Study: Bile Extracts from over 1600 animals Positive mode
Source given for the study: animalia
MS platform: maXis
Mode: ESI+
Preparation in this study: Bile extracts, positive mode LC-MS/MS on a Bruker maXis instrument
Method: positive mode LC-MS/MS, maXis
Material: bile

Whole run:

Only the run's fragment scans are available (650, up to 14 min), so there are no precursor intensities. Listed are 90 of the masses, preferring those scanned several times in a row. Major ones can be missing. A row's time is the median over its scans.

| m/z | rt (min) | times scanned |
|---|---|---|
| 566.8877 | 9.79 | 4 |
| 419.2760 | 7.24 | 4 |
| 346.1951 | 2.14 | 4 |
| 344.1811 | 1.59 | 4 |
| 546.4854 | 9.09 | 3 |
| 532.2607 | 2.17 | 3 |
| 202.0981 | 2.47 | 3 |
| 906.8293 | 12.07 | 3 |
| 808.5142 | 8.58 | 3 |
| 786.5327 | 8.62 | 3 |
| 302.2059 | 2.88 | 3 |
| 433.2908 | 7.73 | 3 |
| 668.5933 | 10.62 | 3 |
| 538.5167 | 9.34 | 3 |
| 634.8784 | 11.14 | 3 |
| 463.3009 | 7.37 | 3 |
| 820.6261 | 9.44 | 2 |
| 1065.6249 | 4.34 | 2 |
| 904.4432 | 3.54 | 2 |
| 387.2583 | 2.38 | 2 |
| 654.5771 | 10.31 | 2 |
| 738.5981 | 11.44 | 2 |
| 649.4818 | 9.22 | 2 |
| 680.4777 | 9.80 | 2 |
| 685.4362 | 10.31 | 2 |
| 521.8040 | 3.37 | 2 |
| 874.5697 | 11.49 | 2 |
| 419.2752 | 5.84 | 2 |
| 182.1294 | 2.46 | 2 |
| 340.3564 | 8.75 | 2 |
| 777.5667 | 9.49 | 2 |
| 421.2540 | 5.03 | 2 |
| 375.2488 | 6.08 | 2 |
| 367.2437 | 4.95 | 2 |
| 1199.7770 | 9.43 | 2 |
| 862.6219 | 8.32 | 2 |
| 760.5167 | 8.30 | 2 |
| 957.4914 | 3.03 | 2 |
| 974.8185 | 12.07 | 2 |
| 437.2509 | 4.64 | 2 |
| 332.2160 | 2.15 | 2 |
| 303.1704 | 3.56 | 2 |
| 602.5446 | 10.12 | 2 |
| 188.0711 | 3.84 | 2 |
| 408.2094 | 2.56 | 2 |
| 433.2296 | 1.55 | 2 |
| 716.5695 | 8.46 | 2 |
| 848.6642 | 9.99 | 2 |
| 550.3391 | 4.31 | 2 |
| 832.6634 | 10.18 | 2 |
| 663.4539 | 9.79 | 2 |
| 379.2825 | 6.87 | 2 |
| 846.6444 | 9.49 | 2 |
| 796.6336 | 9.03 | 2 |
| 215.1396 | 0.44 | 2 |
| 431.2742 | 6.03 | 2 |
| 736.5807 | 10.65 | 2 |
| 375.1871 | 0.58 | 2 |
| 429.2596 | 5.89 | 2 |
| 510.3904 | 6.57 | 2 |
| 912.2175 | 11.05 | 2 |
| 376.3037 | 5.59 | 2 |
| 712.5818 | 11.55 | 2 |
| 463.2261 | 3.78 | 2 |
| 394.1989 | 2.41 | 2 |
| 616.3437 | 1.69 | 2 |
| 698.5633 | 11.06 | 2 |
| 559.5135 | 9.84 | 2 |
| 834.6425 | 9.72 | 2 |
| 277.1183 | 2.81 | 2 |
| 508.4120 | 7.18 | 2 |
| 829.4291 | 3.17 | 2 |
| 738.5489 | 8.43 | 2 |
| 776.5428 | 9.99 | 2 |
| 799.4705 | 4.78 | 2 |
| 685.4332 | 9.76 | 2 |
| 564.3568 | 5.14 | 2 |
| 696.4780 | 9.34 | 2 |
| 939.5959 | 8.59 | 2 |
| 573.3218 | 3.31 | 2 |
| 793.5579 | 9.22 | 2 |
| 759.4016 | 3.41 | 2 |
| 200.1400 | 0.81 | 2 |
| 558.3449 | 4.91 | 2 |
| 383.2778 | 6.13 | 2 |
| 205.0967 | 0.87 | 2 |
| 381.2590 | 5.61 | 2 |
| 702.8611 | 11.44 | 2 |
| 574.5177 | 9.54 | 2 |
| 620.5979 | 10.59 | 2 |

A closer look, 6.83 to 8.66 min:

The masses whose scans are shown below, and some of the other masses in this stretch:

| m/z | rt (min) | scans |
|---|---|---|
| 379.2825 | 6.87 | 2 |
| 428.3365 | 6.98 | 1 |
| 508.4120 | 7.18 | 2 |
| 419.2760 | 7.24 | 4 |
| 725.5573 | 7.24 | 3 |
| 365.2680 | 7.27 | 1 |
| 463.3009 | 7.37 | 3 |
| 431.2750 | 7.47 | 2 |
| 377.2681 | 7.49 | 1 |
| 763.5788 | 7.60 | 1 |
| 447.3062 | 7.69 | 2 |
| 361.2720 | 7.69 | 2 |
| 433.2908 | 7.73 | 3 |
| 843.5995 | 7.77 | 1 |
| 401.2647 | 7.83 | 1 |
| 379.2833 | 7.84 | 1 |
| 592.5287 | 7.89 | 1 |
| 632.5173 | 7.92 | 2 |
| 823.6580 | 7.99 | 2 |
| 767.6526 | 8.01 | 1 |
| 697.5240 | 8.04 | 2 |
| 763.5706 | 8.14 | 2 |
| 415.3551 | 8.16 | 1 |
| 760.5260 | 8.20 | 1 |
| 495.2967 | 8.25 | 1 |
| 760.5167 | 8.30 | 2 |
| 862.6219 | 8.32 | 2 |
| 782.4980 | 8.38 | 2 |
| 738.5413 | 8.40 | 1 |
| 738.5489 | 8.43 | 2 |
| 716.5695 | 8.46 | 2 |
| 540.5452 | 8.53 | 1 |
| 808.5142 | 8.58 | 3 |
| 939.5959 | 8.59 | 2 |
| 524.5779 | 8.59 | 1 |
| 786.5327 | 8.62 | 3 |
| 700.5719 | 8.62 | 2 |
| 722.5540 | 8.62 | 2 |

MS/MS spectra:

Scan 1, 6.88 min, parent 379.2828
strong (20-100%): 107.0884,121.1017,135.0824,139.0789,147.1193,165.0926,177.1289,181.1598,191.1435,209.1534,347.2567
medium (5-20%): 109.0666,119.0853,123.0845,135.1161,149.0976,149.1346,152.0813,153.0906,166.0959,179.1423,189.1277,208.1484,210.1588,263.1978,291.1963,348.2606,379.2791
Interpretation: The ion is C23H39O4+. This scan alone may not settle the call.

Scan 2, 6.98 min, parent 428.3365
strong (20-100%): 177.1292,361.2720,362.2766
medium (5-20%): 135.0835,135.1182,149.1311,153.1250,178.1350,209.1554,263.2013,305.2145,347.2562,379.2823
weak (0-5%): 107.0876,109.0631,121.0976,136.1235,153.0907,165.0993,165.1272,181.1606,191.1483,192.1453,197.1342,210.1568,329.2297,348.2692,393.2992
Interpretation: Tentative composition C24H46NO5+.
Assigned peaks: 149.1311 C11H17+; 153.0907 C9H13O2+; 165.1272 C11H17O+; 347.2562 C22H35O3+; 361.2720 C23H37O3+; 379.2823 C23H39O4+

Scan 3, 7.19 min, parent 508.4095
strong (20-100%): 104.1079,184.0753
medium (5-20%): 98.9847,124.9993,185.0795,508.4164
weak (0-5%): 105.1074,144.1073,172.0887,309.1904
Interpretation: Likely formula C27H58NO5P ([M+H]+, ion C27H59NO5P+).

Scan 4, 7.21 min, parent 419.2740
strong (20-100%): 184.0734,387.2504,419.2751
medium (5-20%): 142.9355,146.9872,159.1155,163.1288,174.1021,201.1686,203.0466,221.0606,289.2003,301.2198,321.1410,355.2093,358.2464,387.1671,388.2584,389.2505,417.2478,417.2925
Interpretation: Losses from the precursor: CH4O to 387.2504. Candidate ion formulas, none certain: C20H39N2O7+, score 0.10.

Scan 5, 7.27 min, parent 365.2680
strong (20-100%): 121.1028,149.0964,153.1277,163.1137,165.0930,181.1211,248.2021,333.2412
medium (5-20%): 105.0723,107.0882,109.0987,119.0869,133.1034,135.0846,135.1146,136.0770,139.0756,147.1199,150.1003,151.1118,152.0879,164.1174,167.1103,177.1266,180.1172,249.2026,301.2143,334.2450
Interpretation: Tentative composition C22H37O4+. Much of the strong signal is not assigned to this ion.

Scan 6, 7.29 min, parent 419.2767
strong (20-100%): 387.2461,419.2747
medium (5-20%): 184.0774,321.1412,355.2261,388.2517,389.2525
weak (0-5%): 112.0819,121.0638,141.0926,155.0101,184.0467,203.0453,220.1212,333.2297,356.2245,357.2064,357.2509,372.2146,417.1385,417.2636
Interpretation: The ion is C23H40NaO5+. This scan alone may not settle the call.

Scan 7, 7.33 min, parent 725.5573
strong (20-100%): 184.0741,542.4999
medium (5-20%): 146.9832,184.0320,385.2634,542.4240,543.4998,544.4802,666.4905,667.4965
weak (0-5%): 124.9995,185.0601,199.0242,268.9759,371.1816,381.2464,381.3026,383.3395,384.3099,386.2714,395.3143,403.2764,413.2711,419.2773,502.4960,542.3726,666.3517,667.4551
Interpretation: Likely formula C41H77N2O6P ([M+H]+, ion C41H78N2O6P+).
Assigned peaks: 146.9832 C4H4O4P+; 502.4960 C34H64NO+; 666.4905 C38H69NO6P+ (C3H9N lost)

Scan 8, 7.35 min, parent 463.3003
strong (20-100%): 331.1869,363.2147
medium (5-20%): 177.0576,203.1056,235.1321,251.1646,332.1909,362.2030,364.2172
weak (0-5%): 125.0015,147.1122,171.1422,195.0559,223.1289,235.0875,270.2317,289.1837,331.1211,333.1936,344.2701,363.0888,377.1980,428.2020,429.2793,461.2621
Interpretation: Candidate ion formulas, none certain: C22H43N2O8+, score 0.15.

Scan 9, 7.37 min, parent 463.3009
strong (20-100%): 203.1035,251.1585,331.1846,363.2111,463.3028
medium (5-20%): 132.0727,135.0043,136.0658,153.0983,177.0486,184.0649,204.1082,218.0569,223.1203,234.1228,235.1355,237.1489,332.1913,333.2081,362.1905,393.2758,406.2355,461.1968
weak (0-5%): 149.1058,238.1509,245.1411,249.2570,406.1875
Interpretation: Candidate ion formulas, none certain: C22H43N2O8+, score 0.18.

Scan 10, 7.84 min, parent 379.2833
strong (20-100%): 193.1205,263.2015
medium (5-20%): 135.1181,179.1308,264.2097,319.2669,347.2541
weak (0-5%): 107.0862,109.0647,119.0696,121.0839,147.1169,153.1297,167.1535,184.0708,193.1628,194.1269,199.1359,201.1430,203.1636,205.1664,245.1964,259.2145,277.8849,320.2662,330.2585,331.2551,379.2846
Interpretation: Likely formula C23H38O4 ([M+H]+, ion C23H39O4+).
Assigned peaks: 107.0862 C8H11+; 135.1181 C10H15+; 193.1205 C12H17O2+; 263.2015 C17H27O2+; 379.2846 C23H39O4+ (precursor)

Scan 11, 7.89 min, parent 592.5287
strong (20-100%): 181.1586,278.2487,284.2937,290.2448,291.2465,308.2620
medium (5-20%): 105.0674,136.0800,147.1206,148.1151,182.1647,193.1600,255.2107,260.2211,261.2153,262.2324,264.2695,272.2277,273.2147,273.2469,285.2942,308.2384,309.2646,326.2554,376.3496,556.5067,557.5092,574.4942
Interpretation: A weak lead: Cer 37:3;O3, C37H69NO4, [M+H]+. This scan alone may not settle the call.
Assigned peaks: 181.1586 C12H21O+; 193.1600 C13H21O+; 255.2107 C19H27+; 260.2211 C14H30NO3+; 264.2695 C18H34N+; 278.2487 C18H32NO+; 284.2937 C18H38NO+; 308.2384 C22H30N+; 556.5067 C37H66NO2+ (2 H2O lost)

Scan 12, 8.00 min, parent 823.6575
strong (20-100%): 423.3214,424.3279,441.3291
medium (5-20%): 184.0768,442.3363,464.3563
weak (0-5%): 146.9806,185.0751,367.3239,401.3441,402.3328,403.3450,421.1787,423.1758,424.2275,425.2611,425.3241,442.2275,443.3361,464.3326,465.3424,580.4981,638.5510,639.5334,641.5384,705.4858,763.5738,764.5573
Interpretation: The ion is C54H88NaO4+.
Assigned peaks: 441.3291 C27H46NaO3+

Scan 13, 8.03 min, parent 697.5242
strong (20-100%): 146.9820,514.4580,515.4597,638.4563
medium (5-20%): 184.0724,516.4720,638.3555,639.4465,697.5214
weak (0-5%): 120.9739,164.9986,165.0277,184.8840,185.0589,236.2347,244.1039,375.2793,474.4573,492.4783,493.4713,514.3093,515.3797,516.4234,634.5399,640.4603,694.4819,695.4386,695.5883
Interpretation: Likely formula C37H75N2O6P ([M+Na]+, ion C37H75N2NaO6P+).
Assigned peaks: 146.9820 C2H5NaO4P+; 638.4563 C34H66NNaO6P+ (C3H9N lost); 639.4465 C33H65N2NaO6P+ (C4H10 lost); 697.5214 C37H75N2NaO6P+ (precursor)

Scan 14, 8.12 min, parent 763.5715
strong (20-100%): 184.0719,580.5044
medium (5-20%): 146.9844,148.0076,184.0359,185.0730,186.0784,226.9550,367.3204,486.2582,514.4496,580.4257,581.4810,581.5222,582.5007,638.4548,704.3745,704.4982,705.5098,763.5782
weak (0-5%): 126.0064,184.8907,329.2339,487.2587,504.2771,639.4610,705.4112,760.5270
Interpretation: Likely formula C44H81N2O7P ([M+H-H2O]+, ion C44H80N2O6P+). This scan alone may not settle the call.
Assigned peaks: 146.9844 C4H4O4P+; 184.0359 C4H11NO5P+; 184.0719 C5H15NO4P+; 638.4548 C36H65NO6P+; 704.4982 C41H71NO6P+ (C3H9N lost); 763.5782 C44H80N2O6P+ (precursor)

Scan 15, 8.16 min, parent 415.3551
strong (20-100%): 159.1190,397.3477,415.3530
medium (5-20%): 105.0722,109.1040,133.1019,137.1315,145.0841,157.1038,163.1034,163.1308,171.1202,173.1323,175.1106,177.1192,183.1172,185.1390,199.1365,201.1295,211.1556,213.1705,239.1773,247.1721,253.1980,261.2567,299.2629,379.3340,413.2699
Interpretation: The ion is C28H47O2+.

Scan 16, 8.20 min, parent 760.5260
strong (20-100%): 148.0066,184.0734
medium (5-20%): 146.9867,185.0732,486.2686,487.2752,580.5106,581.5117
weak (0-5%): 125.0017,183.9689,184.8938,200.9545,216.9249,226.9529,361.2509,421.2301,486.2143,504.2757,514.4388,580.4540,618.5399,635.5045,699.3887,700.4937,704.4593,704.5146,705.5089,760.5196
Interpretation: Tentative composition C44H75NO7P+. This ion alone may not settle the call.
Assigned peaks: 184.0734 C5H15NO4P+; 760.5196 C44H75NO7P+ (precursor)

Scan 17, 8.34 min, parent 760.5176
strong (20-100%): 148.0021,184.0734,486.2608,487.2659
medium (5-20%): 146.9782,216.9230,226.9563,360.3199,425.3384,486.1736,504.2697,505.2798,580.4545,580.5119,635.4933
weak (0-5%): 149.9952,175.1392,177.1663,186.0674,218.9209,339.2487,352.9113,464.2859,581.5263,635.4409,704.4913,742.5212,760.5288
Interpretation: A weak lead: PS 34:2, C40H74NO10P, [M+H]+. This scan alone may not settle the call.
Assigned peaks: 184.0734 C5H15NO4P+; 226.9563 C4H4O9P+; 425.3384 C22H50O5P+; 486.2608 C24H41NO7P+; 487.2659 C21H44O10P+; 504.2697 C24H43NO8P+; 580.4545 C34H62NO6+; 580.5119 C39H66NO2+; 704.4913 C37H71NO9P+ (C3H4O lost)

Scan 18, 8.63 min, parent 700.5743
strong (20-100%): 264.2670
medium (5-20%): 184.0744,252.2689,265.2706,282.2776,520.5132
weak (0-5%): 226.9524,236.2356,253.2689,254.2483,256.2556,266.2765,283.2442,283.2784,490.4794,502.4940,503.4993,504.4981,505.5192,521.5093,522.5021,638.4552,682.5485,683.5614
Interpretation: hexosylceramide; HexCer 18:1;O2/16:0; C40H77NO8; [M+H]+.
Assigned peaks: 236.2356 C16H30N+; 252.2689 C17H34N+; 264.2670 C18H34N+; 282.2776 C18H36NO+; 521.5093 C38H65+

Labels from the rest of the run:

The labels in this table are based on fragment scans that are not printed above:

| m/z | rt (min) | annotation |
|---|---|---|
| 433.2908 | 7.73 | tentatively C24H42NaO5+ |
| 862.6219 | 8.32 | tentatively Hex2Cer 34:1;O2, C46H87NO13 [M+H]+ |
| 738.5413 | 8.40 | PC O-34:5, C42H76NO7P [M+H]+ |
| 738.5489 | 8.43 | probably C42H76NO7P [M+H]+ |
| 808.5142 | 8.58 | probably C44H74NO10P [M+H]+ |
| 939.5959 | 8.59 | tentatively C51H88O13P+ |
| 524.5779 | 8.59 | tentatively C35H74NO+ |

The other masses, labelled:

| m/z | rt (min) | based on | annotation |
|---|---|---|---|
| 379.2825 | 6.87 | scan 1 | probably C23H39O4+ |
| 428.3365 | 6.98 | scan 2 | tentatively C24H46NO5+ |
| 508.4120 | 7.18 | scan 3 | probably C27H58NO5P [M+H]+ |
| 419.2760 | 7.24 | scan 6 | probably C23H40NaO5+ |
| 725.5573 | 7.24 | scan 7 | probably C41H77N2O6P [M+H]+ |
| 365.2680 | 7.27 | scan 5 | tentatively C22H37O4+ (the spectrum may be mixed) |
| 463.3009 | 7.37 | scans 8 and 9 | unknown |
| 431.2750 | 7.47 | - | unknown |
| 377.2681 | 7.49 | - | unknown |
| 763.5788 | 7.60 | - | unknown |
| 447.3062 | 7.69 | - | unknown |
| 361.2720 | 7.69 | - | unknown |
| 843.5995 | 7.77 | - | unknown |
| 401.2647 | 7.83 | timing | probably [M+Na]+ of the molecule that gives 379.2833 (C23H38O4) |
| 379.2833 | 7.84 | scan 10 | probably C23H38O4 [M+H]+ |
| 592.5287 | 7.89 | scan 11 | tentatively Cer 37:3;O3, C37H69NO4 [M+H]+ |
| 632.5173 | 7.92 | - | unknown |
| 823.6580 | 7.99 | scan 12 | C54H88NaO4+ |
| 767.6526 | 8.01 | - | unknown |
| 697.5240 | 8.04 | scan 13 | probably C37H75N2O6P [M+Na]+ |
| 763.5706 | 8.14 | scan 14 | probably C44H81N2O7P [M+H-H2O]+ |
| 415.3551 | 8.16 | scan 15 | probably C28H47O2+ |
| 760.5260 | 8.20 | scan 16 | tentatively C44H75NO7P+ |
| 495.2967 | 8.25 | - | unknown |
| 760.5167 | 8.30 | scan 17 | tentatively PS 34:2, C40H74NO10P [M+H]+ |
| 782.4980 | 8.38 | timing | probably [M+Na]+ of the molecule that gives 760.5167 (tentatively PS 34:2) |
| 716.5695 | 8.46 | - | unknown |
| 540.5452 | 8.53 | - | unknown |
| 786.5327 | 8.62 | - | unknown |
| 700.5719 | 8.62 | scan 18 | HexCer 18:1;O2/16:0, C40H77NO8 [M+H]+ |
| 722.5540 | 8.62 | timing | probably [M+Na]+ of the molecule that gives 700.5719 (HexCer 18:1;O2/16:0) |

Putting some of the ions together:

- At 7.84 min, 2 masses probably come from one molecule, C23H38O4: 379.2833 [M+H]+ and 401.2647 [M+Na]+.
- At 8.30 min, 2 masses probably come from one molecule, tentatively PS 34:2 (C40H74NO10P): 760.5167 [M+H]+ and 782.4980 [M+Na]+.
- At 8.62 min, 2 masses probably come from one molecule, HexCer 18:1;O2/16:0 (C40H77NO8): 700.5719 [M+H]+ and 722.5540 [M+Na]+.